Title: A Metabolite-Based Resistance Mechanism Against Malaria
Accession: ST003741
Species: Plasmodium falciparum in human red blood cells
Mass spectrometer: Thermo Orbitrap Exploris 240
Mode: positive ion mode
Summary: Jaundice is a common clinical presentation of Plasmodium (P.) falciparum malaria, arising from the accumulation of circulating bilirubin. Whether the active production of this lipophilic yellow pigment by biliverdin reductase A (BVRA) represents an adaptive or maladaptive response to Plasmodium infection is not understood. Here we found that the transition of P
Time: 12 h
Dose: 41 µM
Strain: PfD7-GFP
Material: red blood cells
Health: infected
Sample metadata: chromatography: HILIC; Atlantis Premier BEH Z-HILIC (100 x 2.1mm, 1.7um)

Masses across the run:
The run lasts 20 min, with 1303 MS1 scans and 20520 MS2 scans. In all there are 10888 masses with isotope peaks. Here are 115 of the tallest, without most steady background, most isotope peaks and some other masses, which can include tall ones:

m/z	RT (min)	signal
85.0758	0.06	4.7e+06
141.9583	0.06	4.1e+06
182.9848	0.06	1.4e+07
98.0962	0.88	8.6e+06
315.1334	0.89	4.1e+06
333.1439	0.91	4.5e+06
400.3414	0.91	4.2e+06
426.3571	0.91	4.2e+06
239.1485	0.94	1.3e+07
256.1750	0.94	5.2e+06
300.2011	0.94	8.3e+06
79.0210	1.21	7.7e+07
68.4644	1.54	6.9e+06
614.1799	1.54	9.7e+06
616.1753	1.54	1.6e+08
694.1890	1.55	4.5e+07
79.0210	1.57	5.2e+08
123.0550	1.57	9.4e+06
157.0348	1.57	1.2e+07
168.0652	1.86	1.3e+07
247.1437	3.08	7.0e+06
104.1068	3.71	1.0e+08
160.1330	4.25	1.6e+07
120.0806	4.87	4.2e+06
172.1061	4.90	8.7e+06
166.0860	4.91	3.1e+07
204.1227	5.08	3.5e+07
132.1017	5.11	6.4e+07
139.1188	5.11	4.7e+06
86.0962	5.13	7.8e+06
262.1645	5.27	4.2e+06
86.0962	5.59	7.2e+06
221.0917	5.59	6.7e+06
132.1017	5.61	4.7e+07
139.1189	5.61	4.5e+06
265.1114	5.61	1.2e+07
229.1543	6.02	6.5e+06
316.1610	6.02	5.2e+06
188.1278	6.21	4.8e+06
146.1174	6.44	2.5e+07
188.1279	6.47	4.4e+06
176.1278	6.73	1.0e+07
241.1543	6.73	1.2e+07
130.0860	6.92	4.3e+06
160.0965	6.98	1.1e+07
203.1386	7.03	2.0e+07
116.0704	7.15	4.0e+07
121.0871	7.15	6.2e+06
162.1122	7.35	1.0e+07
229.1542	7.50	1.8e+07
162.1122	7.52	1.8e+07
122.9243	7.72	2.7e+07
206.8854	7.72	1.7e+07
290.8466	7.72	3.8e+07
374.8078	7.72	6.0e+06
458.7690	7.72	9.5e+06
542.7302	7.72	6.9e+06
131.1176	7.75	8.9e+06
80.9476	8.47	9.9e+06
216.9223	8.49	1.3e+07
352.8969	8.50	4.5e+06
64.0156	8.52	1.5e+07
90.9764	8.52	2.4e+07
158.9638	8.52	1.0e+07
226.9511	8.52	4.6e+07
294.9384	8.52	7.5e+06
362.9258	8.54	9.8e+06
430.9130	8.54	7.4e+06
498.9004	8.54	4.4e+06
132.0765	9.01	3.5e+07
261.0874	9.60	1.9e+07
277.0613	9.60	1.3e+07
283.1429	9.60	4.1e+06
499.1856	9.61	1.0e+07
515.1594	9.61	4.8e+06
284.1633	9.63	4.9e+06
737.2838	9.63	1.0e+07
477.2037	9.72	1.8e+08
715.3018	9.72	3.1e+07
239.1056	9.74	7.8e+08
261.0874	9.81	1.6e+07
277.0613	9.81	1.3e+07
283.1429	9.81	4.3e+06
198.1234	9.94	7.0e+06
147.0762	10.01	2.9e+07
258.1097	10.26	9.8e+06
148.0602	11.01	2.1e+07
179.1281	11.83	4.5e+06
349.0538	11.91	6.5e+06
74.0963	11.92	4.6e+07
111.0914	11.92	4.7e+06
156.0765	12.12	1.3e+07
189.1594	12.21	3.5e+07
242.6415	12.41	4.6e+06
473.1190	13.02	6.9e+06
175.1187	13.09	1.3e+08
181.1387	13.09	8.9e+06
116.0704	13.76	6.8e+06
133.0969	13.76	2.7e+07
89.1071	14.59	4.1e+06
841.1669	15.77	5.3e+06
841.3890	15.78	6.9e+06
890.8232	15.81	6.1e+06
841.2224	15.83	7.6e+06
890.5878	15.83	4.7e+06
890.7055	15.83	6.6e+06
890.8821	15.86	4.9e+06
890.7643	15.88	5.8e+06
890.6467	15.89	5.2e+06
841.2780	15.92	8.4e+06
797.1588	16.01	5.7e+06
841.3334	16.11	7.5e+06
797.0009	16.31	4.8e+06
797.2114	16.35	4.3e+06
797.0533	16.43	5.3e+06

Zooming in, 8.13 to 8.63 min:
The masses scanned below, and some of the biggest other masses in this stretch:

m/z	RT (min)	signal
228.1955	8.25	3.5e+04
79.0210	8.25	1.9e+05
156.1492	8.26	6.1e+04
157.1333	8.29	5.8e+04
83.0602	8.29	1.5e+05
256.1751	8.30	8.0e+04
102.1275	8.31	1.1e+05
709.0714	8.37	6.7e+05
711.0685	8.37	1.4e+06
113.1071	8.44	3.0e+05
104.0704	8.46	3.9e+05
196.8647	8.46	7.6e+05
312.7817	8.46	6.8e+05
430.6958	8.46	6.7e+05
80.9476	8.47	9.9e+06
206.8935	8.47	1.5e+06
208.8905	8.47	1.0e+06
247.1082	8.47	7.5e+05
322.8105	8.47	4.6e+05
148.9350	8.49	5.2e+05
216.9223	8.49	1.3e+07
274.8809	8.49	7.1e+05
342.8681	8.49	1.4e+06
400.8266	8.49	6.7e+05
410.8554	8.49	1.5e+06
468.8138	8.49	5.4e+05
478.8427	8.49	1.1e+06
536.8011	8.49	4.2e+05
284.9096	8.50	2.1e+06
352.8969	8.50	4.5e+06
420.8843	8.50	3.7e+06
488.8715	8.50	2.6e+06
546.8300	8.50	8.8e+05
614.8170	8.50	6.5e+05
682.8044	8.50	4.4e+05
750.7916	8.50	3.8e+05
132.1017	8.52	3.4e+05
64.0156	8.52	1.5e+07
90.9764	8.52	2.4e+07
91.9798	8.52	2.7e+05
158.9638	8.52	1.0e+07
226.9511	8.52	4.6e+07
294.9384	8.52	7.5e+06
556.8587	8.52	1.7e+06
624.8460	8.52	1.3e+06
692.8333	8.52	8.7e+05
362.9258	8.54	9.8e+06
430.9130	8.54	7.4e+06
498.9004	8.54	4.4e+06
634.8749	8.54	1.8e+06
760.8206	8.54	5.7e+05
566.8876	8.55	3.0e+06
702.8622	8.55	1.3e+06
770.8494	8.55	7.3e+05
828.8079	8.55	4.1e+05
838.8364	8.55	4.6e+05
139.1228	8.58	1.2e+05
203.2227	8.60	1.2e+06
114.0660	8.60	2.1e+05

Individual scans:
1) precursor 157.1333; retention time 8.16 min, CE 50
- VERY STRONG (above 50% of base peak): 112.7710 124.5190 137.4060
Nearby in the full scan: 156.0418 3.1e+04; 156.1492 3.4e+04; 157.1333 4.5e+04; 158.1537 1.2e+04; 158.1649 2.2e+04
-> The ion is C8H17N2O+. This scan alone may not settle the call. Much of the strong signal is not assigned to this ion.

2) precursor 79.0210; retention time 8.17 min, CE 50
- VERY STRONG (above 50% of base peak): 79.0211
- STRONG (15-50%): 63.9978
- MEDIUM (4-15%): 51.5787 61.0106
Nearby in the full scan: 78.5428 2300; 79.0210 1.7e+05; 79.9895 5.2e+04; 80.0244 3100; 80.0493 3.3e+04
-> Dimethyl sulfoxide, C[S+](C)[O-]; C2H6OS, [M+H]+. No standard was run. Confidence 0.90.
Peak formulas, by exact mass: 61.0106 C2H5S+; 79.0211 C2H7OS+ (precursor)
Chance of each structure for C2H6OS [M+H]+: Dimethyl sulfoxide, C[S+](C)[O-]: 0.90; not listed: 0.10

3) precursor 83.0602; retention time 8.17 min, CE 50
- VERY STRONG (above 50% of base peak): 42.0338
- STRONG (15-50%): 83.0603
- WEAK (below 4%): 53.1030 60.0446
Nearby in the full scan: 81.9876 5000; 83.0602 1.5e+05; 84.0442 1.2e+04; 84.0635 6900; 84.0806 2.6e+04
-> The ion is C4H7N2+. This scan alone may not settle the call. Confidence 0.98.
Peak formulas, by exact mass: 42.0338 C2H4N+; 83.0603 C4H7N2+ (precursor)

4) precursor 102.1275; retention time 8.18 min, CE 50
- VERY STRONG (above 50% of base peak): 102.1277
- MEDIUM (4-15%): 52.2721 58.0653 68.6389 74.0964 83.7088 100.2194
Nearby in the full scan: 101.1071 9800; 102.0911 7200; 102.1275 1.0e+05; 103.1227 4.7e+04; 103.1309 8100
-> C6H16N+; most likely C6H15N as [M+H]+. No structure assigned.

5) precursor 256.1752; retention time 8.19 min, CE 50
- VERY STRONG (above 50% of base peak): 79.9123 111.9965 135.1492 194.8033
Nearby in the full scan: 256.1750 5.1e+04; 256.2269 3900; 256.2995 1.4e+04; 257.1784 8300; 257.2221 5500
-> The ion is C10H26NO6+. This ion alone may not settle the call. Much of the strong signal is not assigned to this ion.

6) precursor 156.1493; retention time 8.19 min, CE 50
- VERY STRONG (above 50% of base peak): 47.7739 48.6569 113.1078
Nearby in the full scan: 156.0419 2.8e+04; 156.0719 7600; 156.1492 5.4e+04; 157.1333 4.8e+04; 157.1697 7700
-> The ion is C8H18N3+. This scan alone may not settle the call.

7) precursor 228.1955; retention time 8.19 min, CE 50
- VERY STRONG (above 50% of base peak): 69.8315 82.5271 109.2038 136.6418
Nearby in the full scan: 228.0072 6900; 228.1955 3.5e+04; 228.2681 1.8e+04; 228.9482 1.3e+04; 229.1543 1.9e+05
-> The ion is C13H26NO2+. This scan alone may not settle the call. Much of the strong signal is not assigned to this ion. The spectrum may be mixed.

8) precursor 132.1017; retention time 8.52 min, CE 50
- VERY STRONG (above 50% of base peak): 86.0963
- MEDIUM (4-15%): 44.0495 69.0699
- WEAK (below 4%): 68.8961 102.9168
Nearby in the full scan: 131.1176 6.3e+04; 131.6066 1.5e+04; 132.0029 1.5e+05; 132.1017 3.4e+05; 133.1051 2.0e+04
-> [M+H]+ of C6H13NO2; probably Leucine, CC(C)CC(N)C(=O)O or a near isomer. Confidence 0.82. Likely class: Carboxylic acids and derivatives.
Peak formulas, by exact mass: 44.0495 C2H6N+; 69.0699 C5H9+; 86.0963 C5H12N+

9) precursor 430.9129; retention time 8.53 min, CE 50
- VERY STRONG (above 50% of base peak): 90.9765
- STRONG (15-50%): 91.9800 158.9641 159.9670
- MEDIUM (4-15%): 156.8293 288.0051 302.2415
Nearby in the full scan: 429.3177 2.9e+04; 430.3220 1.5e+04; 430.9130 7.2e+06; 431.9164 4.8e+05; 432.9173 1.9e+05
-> Reads as salt cluster ion. Confidence 0.80.

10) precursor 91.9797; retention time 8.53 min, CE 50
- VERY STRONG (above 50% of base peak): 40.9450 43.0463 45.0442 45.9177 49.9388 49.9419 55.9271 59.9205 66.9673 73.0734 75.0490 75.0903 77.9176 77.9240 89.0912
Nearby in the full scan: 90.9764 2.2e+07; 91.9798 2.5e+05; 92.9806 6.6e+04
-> Reads as inorganic or metal-containing ion. Confidence 0.65.

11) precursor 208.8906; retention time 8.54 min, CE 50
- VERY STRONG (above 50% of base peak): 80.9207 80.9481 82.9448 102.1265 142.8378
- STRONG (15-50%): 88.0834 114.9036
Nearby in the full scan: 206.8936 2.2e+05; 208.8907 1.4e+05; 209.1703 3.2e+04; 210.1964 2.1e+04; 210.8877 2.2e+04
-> Reads as inorganic or metal-containing ion. Confidence 0.65.

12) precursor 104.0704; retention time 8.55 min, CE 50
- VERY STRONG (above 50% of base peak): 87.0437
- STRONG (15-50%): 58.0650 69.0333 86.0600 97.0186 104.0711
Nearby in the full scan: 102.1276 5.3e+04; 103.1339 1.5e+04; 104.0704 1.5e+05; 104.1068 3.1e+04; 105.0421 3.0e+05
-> [M+H]+ of C4H9NO2, probably gamma-Aminobutyric acid, NCCCC(=O)O. Confidence 0.74.
Peak formulas, by exact mass: 58.0650 C3H8N+; 69.0333 C4H5O+; 86.0600 C4H8NO+; 87.0437 C4H7O2+; 104.0711 C4H10NO2+ (precursor)
Chance of each structure for C4H9NO2 [M+H]+: gamma-Aminobutyric acid, NCCCC(=O)O: 0.74; not listed: 0.26

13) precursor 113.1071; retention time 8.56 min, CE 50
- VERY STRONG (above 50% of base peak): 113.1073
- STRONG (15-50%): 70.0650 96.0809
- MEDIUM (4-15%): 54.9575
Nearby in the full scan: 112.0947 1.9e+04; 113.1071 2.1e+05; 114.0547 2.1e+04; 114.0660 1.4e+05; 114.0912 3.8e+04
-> C6H13N2+; most likely C6H12N2 as [M+H]+. No structure assigned. Confidence 0.75.
Peak formulas, by exact mass: 70.0650 C4H8N+; 96.0809 C6H10N+; 113.1073 C6H13N2+ (precursor)

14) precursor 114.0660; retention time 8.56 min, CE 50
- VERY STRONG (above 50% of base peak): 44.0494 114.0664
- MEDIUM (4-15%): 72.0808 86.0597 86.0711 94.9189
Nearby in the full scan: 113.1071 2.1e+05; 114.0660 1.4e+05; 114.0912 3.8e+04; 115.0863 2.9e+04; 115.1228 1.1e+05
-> [M+H]+ of C4H7N3O, probably Creatinine, CN1CC(=O)NC1=N. Confidence 0.87. Likely class: Carboxylic acids and derivatives.
Peak formulas, by exact mass: 44.0494 C2H6N+; 86.0711 C3H8N3+; 114.0664 C4H8N3O+ (precursor)
Chance of each structure for C4H7N3O [M+H]+: Creatinine, CN1CC(=O)NC1=N: 0.87; not listed: 0.13

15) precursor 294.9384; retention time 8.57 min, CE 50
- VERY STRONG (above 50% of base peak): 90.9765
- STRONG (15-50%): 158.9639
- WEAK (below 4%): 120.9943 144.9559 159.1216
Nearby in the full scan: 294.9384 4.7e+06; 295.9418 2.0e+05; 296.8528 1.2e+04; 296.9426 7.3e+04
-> Reads as salt cluster ion. Confidence 0.65.

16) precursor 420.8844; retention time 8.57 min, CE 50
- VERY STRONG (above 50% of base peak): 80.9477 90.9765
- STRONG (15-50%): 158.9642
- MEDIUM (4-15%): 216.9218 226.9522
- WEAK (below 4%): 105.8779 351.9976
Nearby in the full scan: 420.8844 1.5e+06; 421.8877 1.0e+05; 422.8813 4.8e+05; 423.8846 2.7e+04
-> Reads as inorganic or metal-containing ion. Confidence 0.80.

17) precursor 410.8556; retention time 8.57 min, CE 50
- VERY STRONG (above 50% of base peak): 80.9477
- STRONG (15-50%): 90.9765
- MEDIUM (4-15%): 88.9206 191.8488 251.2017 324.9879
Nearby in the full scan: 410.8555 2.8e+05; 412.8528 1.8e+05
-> Probably not a sample metabolite as such: salt cluster ion, C4O4Cl2F6Na5+. Confidence 0.78.

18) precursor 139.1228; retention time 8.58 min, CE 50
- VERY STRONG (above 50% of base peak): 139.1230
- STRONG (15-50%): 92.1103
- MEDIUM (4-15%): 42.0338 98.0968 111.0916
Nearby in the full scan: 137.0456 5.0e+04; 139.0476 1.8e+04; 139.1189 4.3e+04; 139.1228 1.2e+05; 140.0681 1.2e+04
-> The ion is C8H15N2+. Confidence 0.94.
Peak formulas, by exact mass: 42.0338 C2H4N+; 98.0968 C6H12N+; 111.0916 C6H11N2+; 139.1230 C8H15N2+ (precursor)

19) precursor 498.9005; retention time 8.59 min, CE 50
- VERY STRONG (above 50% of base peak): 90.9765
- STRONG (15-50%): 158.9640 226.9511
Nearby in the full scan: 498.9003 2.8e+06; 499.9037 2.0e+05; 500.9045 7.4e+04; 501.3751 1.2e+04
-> Reads as salt cluster ion. Confidence 0.96.

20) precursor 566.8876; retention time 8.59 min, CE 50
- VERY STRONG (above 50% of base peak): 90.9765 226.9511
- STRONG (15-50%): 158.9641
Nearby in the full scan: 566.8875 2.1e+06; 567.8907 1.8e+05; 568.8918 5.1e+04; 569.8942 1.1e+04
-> Reads as salt cluster ion. Confidence 0.80.

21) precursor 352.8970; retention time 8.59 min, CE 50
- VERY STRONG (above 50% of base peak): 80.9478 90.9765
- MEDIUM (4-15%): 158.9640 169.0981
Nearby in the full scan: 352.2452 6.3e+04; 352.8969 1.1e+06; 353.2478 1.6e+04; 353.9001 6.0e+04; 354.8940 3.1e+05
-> Reads as inorganic or metal-containing ion. Confidence 0.80.

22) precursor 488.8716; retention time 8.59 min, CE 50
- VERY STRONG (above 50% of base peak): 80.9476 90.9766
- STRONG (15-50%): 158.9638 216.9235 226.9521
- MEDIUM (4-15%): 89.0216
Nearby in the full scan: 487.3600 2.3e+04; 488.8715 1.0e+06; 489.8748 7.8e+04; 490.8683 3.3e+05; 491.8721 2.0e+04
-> Reads as inorganic or metal-containing ion. Confidence 0.80.

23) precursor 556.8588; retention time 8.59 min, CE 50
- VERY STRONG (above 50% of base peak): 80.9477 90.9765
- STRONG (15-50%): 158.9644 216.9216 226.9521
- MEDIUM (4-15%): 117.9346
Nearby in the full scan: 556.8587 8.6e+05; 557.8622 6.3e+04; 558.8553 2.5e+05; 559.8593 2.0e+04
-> Reads as inorganic or metal-containing ion. Confidence 0.80.

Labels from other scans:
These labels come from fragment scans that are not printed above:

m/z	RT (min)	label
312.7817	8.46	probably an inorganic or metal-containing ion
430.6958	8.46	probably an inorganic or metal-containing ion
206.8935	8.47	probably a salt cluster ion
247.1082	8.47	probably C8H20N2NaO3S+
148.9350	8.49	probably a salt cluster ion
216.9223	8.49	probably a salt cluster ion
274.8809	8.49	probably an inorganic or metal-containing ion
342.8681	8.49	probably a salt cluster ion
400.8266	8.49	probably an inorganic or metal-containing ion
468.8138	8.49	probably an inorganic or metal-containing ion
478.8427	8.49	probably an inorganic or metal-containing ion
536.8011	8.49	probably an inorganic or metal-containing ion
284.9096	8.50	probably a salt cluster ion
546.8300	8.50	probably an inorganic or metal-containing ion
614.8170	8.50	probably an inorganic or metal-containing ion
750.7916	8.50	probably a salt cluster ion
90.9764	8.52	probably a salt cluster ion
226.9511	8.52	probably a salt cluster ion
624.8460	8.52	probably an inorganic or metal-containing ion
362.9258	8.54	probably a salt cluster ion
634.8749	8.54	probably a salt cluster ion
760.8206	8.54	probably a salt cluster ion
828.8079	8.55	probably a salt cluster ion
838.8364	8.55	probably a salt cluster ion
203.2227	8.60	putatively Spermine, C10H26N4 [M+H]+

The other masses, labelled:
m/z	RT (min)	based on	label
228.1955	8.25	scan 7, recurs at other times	probably C13H26NO2+ (the spectrum may be mixed) (perhaps background, or a peak's tail)
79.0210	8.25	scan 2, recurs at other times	Dimethyl sulfoxide, C2H6OS [M+H]+, usually a lab contaminant (perhaps background, or a peak's tail)
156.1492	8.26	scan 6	probably C8H18N3+
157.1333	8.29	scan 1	probably C8H17N2O+ (the spectrum may be mixed)
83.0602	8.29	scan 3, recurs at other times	probably C4H7N2+ (perhaps background, or a peak's tail)
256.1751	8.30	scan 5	probably C10H26NO6+ (the spectrum may be mixed)
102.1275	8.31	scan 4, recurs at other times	probably C6H15N [M+H]+ (perhaps background, or a peak's tail)
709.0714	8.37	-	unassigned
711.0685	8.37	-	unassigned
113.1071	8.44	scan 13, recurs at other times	probably C6H12N2 [M+H]+ (perhaps background, or a peak's tail)
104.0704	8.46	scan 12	likely gamma-Aminobutyric acid, C4H9NO2 [M+H]+
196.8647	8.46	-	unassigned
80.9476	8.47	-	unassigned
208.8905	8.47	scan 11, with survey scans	probably an isotope peak of 206.8935
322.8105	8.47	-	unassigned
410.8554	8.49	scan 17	probably a salt cluster ion
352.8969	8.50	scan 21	probably an inorganic or metal-containing ion
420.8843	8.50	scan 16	probably an inorganic or metal-containing ion
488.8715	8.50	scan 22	probably an inorganic or metal-containing ion
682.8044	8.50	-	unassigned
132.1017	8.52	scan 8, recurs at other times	likely Leucine or an isomer, C6H13NO2 [M+H]+ (perhaps background, or a peak's tail)
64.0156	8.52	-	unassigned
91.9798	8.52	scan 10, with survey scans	probably an isotope peak of 90.9764
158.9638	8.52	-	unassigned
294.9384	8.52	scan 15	probably a salt cluster ion
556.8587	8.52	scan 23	probably an inorganic or metal-containing ion
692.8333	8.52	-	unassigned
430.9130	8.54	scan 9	probably a salt cluster ion
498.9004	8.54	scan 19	probably a salt cluster ion
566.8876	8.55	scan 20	probably a salt cluster ion
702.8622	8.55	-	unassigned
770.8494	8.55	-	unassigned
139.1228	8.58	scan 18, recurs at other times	C8H15N2+ (perhaps background, or a peak's tail)
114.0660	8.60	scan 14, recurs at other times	likely Creatinine, C4H7N3O [M+H]+ (perhaps background, or a peak's tail)